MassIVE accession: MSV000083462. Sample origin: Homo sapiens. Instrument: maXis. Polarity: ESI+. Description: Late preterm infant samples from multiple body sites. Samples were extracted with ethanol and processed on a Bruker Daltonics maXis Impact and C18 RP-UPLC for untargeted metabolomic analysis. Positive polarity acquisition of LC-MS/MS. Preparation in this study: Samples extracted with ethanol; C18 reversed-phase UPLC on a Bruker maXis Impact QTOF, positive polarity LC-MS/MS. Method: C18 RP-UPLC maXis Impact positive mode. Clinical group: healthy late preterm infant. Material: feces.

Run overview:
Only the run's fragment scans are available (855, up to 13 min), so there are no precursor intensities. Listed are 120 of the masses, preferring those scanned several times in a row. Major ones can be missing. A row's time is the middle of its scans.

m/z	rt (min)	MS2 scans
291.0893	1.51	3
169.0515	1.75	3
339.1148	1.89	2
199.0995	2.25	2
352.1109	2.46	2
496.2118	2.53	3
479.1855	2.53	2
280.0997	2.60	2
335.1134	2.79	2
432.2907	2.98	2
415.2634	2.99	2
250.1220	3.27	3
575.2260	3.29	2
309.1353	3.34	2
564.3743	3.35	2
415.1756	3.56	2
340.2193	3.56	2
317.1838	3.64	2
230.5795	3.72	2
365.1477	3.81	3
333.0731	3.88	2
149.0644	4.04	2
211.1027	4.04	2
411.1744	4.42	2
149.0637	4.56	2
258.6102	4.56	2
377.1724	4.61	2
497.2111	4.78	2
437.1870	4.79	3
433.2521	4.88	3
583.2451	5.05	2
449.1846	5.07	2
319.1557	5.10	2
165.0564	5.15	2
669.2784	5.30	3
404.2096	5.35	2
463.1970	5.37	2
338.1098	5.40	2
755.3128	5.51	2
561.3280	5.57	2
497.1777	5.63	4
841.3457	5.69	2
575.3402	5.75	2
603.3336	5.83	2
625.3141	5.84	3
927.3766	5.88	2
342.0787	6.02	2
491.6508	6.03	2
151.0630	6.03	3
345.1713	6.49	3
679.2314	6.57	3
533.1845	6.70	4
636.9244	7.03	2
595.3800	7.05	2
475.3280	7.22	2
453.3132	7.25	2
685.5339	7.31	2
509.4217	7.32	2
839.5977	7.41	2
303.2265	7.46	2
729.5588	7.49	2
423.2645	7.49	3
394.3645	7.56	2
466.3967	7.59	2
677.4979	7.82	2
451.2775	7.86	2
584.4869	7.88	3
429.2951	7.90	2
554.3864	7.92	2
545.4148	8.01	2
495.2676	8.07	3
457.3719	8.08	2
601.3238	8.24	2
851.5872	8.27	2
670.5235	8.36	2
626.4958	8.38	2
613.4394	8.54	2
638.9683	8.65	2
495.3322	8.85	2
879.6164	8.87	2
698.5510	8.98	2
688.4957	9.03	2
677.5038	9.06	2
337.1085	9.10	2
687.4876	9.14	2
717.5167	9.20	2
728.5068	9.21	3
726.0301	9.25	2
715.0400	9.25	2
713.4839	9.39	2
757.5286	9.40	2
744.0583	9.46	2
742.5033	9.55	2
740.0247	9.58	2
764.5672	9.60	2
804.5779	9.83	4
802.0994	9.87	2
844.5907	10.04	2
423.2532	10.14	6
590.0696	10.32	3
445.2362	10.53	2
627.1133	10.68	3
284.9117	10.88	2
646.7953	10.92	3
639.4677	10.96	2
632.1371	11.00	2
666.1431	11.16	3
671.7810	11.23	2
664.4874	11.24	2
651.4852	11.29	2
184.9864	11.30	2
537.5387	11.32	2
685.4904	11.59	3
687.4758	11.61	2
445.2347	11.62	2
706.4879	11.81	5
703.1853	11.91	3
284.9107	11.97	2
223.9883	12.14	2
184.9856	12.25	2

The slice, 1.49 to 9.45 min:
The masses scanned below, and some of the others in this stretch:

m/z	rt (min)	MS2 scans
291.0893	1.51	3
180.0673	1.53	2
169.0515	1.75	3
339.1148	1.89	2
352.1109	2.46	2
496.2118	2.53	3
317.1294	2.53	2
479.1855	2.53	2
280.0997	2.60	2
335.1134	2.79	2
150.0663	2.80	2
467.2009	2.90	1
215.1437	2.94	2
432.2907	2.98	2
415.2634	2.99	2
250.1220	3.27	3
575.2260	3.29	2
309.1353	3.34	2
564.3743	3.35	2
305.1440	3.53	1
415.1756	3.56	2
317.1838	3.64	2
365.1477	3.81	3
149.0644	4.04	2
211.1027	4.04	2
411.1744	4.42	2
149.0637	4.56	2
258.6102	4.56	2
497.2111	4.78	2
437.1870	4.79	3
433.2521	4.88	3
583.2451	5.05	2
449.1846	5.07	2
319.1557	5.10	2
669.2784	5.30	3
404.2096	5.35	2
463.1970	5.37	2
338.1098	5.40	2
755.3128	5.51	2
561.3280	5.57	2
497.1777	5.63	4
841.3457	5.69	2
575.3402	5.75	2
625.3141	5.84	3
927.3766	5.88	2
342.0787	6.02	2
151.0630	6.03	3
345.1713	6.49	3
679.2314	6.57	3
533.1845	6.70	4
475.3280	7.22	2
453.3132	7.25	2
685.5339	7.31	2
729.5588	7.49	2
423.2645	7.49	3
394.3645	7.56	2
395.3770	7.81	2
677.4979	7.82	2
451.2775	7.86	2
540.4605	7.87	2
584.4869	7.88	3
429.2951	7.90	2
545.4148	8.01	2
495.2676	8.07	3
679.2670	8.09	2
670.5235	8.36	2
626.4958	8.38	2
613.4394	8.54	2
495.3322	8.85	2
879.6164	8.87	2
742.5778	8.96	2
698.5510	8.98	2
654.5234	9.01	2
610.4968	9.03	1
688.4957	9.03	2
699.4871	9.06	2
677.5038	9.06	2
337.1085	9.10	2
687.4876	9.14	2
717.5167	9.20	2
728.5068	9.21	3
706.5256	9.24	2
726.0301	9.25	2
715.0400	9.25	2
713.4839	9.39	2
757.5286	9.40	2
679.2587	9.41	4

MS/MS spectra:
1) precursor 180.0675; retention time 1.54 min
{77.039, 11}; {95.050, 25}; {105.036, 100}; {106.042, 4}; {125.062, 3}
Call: Ion formula C9H10NO3+; adduct and structure open. Some main peaks are unassigned, so the spectrum may be mixed.

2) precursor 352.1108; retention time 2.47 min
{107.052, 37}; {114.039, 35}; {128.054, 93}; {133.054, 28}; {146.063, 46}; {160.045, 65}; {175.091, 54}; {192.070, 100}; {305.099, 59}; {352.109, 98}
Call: Candidate ion formulas, none certain: C16H19FN3O3S+, score 0.86. The first would be C16H18FN3O3S as [M+H]+. Assuming C16H19FN3O3S+: assigned product ions: 192.070 C7H14NO3S+, 160.045 C6H10NO2S+, 128.054 C6H10NS+, 114.039 C5H8NS+.

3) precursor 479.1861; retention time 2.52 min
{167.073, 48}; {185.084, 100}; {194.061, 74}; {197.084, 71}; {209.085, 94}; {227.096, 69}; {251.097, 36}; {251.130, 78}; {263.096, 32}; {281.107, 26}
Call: Candidate ion formulas, none certain: C19H31N2O12+, score 0.09.

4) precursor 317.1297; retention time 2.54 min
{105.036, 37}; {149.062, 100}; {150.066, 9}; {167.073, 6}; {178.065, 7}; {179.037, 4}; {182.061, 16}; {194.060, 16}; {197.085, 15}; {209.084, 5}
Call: Ion formula probably C18H19O5+. The selected precursor is its M+2 isotope peak.

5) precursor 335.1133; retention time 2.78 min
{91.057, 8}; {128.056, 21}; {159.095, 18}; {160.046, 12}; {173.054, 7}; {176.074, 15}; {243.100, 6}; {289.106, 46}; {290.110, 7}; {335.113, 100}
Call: Losses from the precursor: CH2O2 to 289.106. Low-mass fragments fit 173.054 C6H9N2O4+.

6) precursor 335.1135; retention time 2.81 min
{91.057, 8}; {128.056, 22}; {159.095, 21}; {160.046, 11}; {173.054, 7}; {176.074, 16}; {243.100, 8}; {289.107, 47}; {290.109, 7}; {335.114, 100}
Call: Losses from the precursor: CH2O2 to 289.107. Low-mass fragments fit 173.054 C6H9N2O4+.

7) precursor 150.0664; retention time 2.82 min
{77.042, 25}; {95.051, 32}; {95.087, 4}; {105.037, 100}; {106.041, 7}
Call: Likely formula C7H7N3O ([M+H]+, ion C7H8N3O+). Some main peaks are unassigned, so the spectrum may be mixed.

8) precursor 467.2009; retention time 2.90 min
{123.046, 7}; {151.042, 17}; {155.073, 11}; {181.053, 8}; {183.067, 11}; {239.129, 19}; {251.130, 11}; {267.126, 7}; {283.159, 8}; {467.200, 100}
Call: Candidate ion formulas, none certain: C26H31N2O4S+, score 0.09.

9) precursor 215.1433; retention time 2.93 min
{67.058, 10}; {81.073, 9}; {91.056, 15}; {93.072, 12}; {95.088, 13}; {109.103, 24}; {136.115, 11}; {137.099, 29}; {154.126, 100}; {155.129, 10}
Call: Low-mass fragments fit 109.103 C8H13+.

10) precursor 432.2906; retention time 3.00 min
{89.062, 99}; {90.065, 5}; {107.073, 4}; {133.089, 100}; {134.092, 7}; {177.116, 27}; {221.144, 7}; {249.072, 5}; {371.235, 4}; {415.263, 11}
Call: Ion formula probably C24H38N3O4+. This scan alone may not settle the call. (p = 0.68).
Peak assignments:
- 415.263 = C24H35N2O4+ loss of NH3
- 371.235 = C22H31N2O3+ loss of C2H7NO

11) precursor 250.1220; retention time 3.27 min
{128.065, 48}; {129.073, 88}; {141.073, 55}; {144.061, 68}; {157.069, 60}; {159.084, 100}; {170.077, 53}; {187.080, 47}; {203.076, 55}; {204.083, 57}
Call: Candidate ion formulas, none certain: C9H20N3O3S+, score 0.17.

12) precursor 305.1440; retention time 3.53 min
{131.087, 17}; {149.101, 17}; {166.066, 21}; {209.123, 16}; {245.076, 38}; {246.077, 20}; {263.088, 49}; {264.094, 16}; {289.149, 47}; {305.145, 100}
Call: Unassigned.

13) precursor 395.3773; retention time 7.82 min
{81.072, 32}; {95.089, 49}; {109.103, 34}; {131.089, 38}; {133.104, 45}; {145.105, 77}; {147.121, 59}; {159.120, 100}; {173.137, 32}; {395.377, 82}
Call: Low-mass fragments fit 109.103 C8H13+.

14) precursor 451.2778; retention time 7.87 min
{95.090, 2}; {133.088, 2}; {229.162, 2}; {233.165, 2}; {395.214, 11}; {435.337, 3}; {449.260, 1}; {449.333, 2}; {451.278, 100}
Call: Ion formula probably C27H40NaO4+. Another ion of the same compound would help confirm this.

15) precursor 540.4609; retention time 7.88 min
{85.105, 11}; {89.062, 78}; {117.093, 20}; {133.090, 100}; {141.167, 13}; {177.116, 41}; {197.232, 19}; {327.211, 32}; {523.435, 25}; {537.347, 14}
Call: Ion formula probably C32H62NO5+. This scan alone may not settle the call. (p = 0.69).
Peak assignments:
- 523.435 = C32H59O5+ loss of NH3
- 117.093 = C6H13O2+

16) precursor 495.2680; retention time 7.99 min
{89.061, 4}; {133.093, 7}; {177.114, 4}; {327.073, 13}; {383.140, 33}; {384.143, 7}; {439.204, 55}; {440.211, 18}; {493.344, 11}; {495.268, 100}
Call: Tentatively tris(4-tert-butylphenyl) phosphate, CC(C)(C)c1ccc(OP(=O)(Oc2ccc(C(C)(C)C)cc2)Oc2ccc(C(C)(C)C)cc2)cc1 (C30H39O4P, [M+H]+). (p = 0.64). Class: Organic phosphoric acids and derivatives.
Ranked candidates for C30H39O4P [M+H]+:
- tris(4-tert-butylphenyl) phosphate, CC(C)(C)c1ccc(OP(=O)(Oc2ccc(C(C)(C)C)cc2)Oc2ccc(C(C)(C)C)cc2)cc1: 0.64
- Tris(tert-butylphenyl) phosphate, CC(C)(C)c1ccccc1OP(=O)(Oc1ccccc1C(C)(C)C)Oc1ccccc1C(C)(C)C: 0.04
- tris(3-tert-butylphenyl) phosphate, CC(C)(C)c1cccc(OP(=O)(Oc2cccc(C(C)(C)C)c2)Oc2cccc(C(C)(C)C)c2)c1: 0.03
- something else: 0.29
Peak assignments:
- 495.268 = C30H40O4P+ (precursor)
- 439.204 = C26H32O4P+ loss of C4H8
- 383.140 = C22H24O4P+ loss of C8H16

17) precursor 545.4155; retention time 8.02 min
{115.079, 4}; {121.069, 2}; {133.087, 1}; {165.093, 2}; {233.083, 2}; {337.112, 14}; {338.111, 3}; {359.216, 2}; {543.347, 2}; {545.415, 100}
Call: Ion formula probably C32H58NaO5+. Another ion of the same compound would help confirm this.

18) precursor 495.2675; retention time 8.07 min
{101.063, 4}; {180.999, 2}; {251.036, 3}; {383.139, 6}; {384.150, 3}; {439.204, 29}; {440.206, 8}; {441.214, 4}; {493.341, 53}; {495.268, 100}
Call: Ion formula C30H40O4P+; adduct and structure open. This scan alone may not settle the call.

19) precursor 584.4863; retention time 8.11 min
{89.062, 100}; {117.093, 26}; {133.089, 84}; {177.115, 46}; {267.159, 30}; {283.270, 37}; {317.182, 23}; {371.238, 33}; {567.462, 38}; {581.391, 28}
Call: Losses from the precursor: NH3 to 567.462. Low-mass fragments fit 89.062 C4H9O2+. Possible markers: 89.062 (polyethylene glycol unit).

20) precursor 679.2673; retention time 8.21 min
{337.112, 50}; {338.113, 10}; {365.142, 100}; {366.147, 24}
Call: Candidate ion formulas, none certain: C33H43O15+, score 0.09.

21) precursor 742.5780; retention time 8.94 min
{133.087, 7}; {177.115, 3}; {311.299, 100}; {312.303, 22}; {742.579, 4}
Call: Candidate ion formulas, none certain: C42H81NO7P+, score 0.17.

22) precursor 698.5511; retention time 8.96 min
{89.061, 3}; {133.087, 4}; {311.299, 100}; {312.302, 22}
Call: Ion formula probably C36H76NO11+. This scan alone may not settle the call. (p = 0.57).
Ranked candidates for C36H72O11 [M+NH4]+:
- CCCCCCCCCCCCCCCCCC(=O)OCCOCCOCCOCCOCCOCCOCCOCCOCCO: 0.37
- something else: 0.63
Peak assignments:
- 311.299 = C20H39O2+
- 133.087 = C6H13O3+

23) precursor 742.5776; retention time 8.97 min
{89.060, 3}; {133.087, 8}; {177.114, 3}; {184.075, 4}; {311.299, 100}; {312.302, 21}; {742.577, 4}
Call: Ion formula probably C38H80NO12+. This scan alone may not settle the call. (p = 0.57).
Peak assignments:
- 742.577 = C38H80NO12+ (precursor)
- 311.299 = C20H39O2+
- 133.087 = C6H13O3+

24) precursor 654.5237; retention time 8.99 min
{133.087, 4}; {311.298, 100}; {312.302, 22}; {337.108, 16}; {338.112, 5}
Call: Candidate ion formulas, none certain: C45H68NO2+, score 0.37; C40H68N3O4+, score 0.12.

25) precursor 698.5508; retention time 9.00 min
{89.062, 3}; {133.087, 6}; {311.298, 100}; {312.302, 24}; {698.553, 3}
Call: Ion formula probably C36H76NO11+. This scan alone may not settle the call. (p = 0.66).
Ranked candidates for C36H72O11 [M+NH4]+:
- CCCCCCCCCCCCCCCCCC(=O)OCCOCCOCCOCCOCCOCCOCCOCCOCCO: 0.43
- something else: 0.57
Peak assignments:
- 311.298 = C20H39O2+
- 133.087 = C6H13O3+

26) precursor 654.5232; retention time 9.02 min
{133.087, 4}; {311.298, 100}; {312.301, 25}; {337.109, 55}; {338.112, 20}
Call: Ion formula probably C34H72NO10+. This scan alone may not settle the call.

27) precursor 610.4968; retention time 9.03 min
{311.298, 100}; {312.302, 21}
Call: [M+NH4]+ of C32H64O9; a weak lead is CCCCCCCCCCCCCCCCCC(=O)OCCOCCOCCOCCOCCOCCOCCO or something close to it. (p = 0.58). Class: Fatty Acyls.
Peak assignments:
- 311.298 = C20H39O2+

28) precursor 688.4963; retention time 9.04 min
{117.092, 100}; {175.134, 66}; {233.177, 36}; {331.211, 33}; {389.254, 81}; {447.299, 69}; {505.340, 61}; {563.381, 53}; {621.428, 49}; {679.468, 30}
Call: Ion formula probably C37H70NO10+. Another ion of the same compound would help confirm this. (p = 0.51).
Peak assignments:
- 563.381 = C29H55O10+ loss of C8H15N
- 505.340 = C26H49O9+ loss of C11H21NO
- 447.299 = C23H43O8+
- 389.254 = C20H37O7+
- 331.211 = C17H31O6+
- 233.177 = C12H25O4+
- 175.134 = C9H19O3+
- 117.092 = C6H13O2+

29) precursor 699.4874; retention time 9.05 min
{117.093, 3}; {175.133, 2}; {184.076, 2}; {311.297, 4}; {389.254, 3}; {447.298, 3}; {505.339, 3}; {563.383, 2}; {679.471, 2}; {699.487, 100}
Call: Low-mass fragments fit 117.093 C6H13O2+.

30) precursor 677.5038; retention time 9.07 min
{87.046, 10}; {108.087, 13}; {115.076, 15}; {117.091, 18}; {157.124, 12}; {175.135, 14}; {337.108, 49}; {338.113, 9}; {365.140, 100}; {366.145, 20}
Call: Ion formula probably C37H70N2NaO7+. This scan alone may not settle the call.

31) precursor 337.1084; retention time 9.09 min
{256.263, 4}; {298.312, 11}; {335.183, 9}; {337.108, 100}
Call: Ion formula probably C18H18NaO5+. This scan alone may not settle the call.

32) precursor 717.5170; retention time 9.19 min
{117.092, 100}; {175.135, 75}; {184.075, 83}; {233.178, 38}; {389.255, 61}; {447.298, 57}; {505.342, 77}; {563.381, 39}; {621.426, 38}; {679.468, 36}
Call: Candidate ion formulas, none certain: C40H69N4O7+, score 0.11.

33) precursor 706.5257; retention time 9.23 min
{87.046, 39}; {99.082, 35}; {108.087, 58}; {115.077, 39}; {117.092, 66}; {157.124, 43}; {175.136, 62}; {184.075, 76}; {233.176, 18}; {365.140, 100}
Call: Low-mass fragments fit 87.046 C4H7O2+.

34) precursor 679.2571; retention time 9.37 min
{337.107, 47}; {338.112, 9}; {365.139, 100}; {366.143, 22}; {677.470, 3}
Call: Candidate ion formulas, none certain: C33H43O15+, score 0.28.

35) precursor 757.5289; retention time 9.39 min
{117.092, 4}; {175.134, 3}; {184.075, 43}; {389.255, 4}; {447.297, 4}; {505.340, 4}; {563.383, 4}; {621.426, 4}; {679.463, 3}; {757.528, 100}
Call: Ion formula probably C42H75N2NaO6P+. Another ion of the same compound would help confirm this. (p = 0.88).
Peak assignments:
- 757.528 = C42H75N2NaO6P+ (precursor)
- 117.092 = C6H13O2+

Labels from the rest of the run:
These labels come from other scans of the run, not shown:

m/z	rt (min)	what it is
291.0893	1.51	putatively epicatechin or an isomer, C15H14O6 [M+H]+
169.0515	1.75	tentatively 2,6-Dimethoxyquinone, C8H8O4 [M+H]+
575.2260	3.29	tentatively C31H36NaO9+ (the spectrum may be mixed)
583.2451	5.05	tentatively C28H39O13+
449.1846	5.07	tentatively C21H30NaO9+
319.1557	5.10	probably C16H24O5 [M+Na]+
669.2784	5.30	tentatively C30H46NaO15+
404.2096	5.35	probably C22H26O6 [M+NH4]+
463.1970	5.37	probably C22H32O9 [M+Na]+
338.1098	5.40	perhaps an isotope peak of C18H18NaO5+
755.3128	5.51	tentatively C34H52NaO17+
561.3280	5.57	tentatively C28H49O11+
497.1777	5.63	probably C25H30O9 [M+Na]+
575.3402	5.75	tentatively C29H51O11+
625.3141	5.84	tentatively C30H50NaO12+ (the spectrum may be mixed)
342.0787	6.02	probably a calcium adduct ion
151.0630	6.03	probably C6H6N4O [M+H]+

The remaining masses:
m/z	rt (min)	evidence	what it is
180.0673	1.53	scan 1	probably C9H10NO3+ (the spectrum may be mixed)
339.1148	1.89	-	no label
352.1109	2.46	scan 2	no label
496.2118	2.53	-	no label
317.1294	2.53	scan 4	perhaps an isotope peak of C18H19O5+
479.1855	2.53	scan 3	no label
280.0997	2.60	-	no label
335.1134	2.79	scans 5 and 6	no label
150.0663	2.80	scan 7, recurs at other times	probably C7H7N3O [M+H]+ (the spectrum may be mixed) (perhaps background, or a peak's tail)
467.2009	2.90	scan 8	no label
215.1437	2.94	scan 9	no label
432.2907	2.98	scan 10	tentatively C24H38N3O4+
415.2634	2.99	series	likely an ethoxylated polymer, in a series 44.026 Da apart in neutral mass
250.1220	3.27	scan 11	no label
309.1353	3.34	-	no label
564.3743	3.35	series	likely an ethoxylated polymer, in a series 44.026 Da apart in neutral mass
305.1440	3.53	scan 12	no label
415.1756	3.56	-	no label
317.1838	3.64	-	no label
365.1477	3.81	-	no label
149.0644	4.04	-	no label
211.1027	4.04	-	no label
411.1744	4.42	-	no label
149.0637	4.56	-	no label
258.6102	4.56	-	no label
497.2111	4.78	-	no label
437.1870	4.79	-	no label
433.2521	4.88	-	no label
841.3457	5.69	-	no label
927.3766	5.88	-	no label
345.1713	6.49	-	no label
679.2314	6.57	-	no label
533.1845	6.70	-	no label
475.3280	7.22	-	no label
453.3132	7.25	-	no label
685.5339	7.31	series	likely an ethoxylated polymer, in a series 44.026 Da apart in neutral mass
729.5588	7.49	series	likely an ethoxylated polymer, in a series 44.026 Da apart in neutral mass
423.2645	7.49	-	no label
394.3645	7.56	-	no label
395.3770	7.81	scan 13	no label
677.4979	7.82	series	likely an ethoxylated polymer, in a series 44.026 Da apart in neutral mass
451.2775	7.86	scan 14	tentatively C27H40NaO4+
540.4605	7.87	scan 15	tentatively C32H62NO5+, in a PEG-type series, so probably a contaminant
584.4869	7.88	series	likely an ethoxylated polymer, in a series 44.026 Da apart in neutral mass
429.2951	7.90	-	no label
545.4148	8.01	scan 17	tentatively C32H58NaO5+, in a PEG-type series, so probably a contaminant
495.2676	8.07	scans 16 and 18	tentatively tris(4-tert-butylphenyl) phosphate, C30H39O4P [M+H]+, usually a lab contaminant
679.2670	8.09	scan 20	no label
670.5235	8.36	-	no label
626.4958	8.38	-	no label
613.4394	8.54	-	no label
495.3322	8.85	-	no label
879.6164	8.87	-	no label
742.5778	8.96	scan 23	tentatively C38H80NO12+
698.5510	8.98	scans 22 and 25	tentatively C36H76NO11+
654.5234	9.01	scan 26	tentatively C34H72NO10+
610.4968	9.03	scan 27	tentatively CCCCCCCCCCCCCCCCCC(=O)OCCOCCOCCOCCOCCOCCOCCO or an isomer, C32H64O9 [M+NH4]+, usually a lab contaminant
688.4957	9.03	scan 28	tentatively C37H70NO10+
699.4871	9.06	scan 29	no label
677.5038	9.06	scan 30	tentatively C37H70N2NaO7+
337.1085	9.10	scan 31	tentatively C18H18NaO5+
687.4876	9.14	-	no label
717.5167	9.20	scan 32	no label
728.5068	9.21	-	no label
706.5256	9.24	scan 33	no label
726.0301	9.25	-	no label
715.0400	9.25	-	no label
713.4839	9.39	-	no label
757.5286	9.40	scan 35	tentatively C42H75N2NaO6P+
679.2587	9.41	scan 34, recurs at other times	no label (perhaps background, or a peak's tail)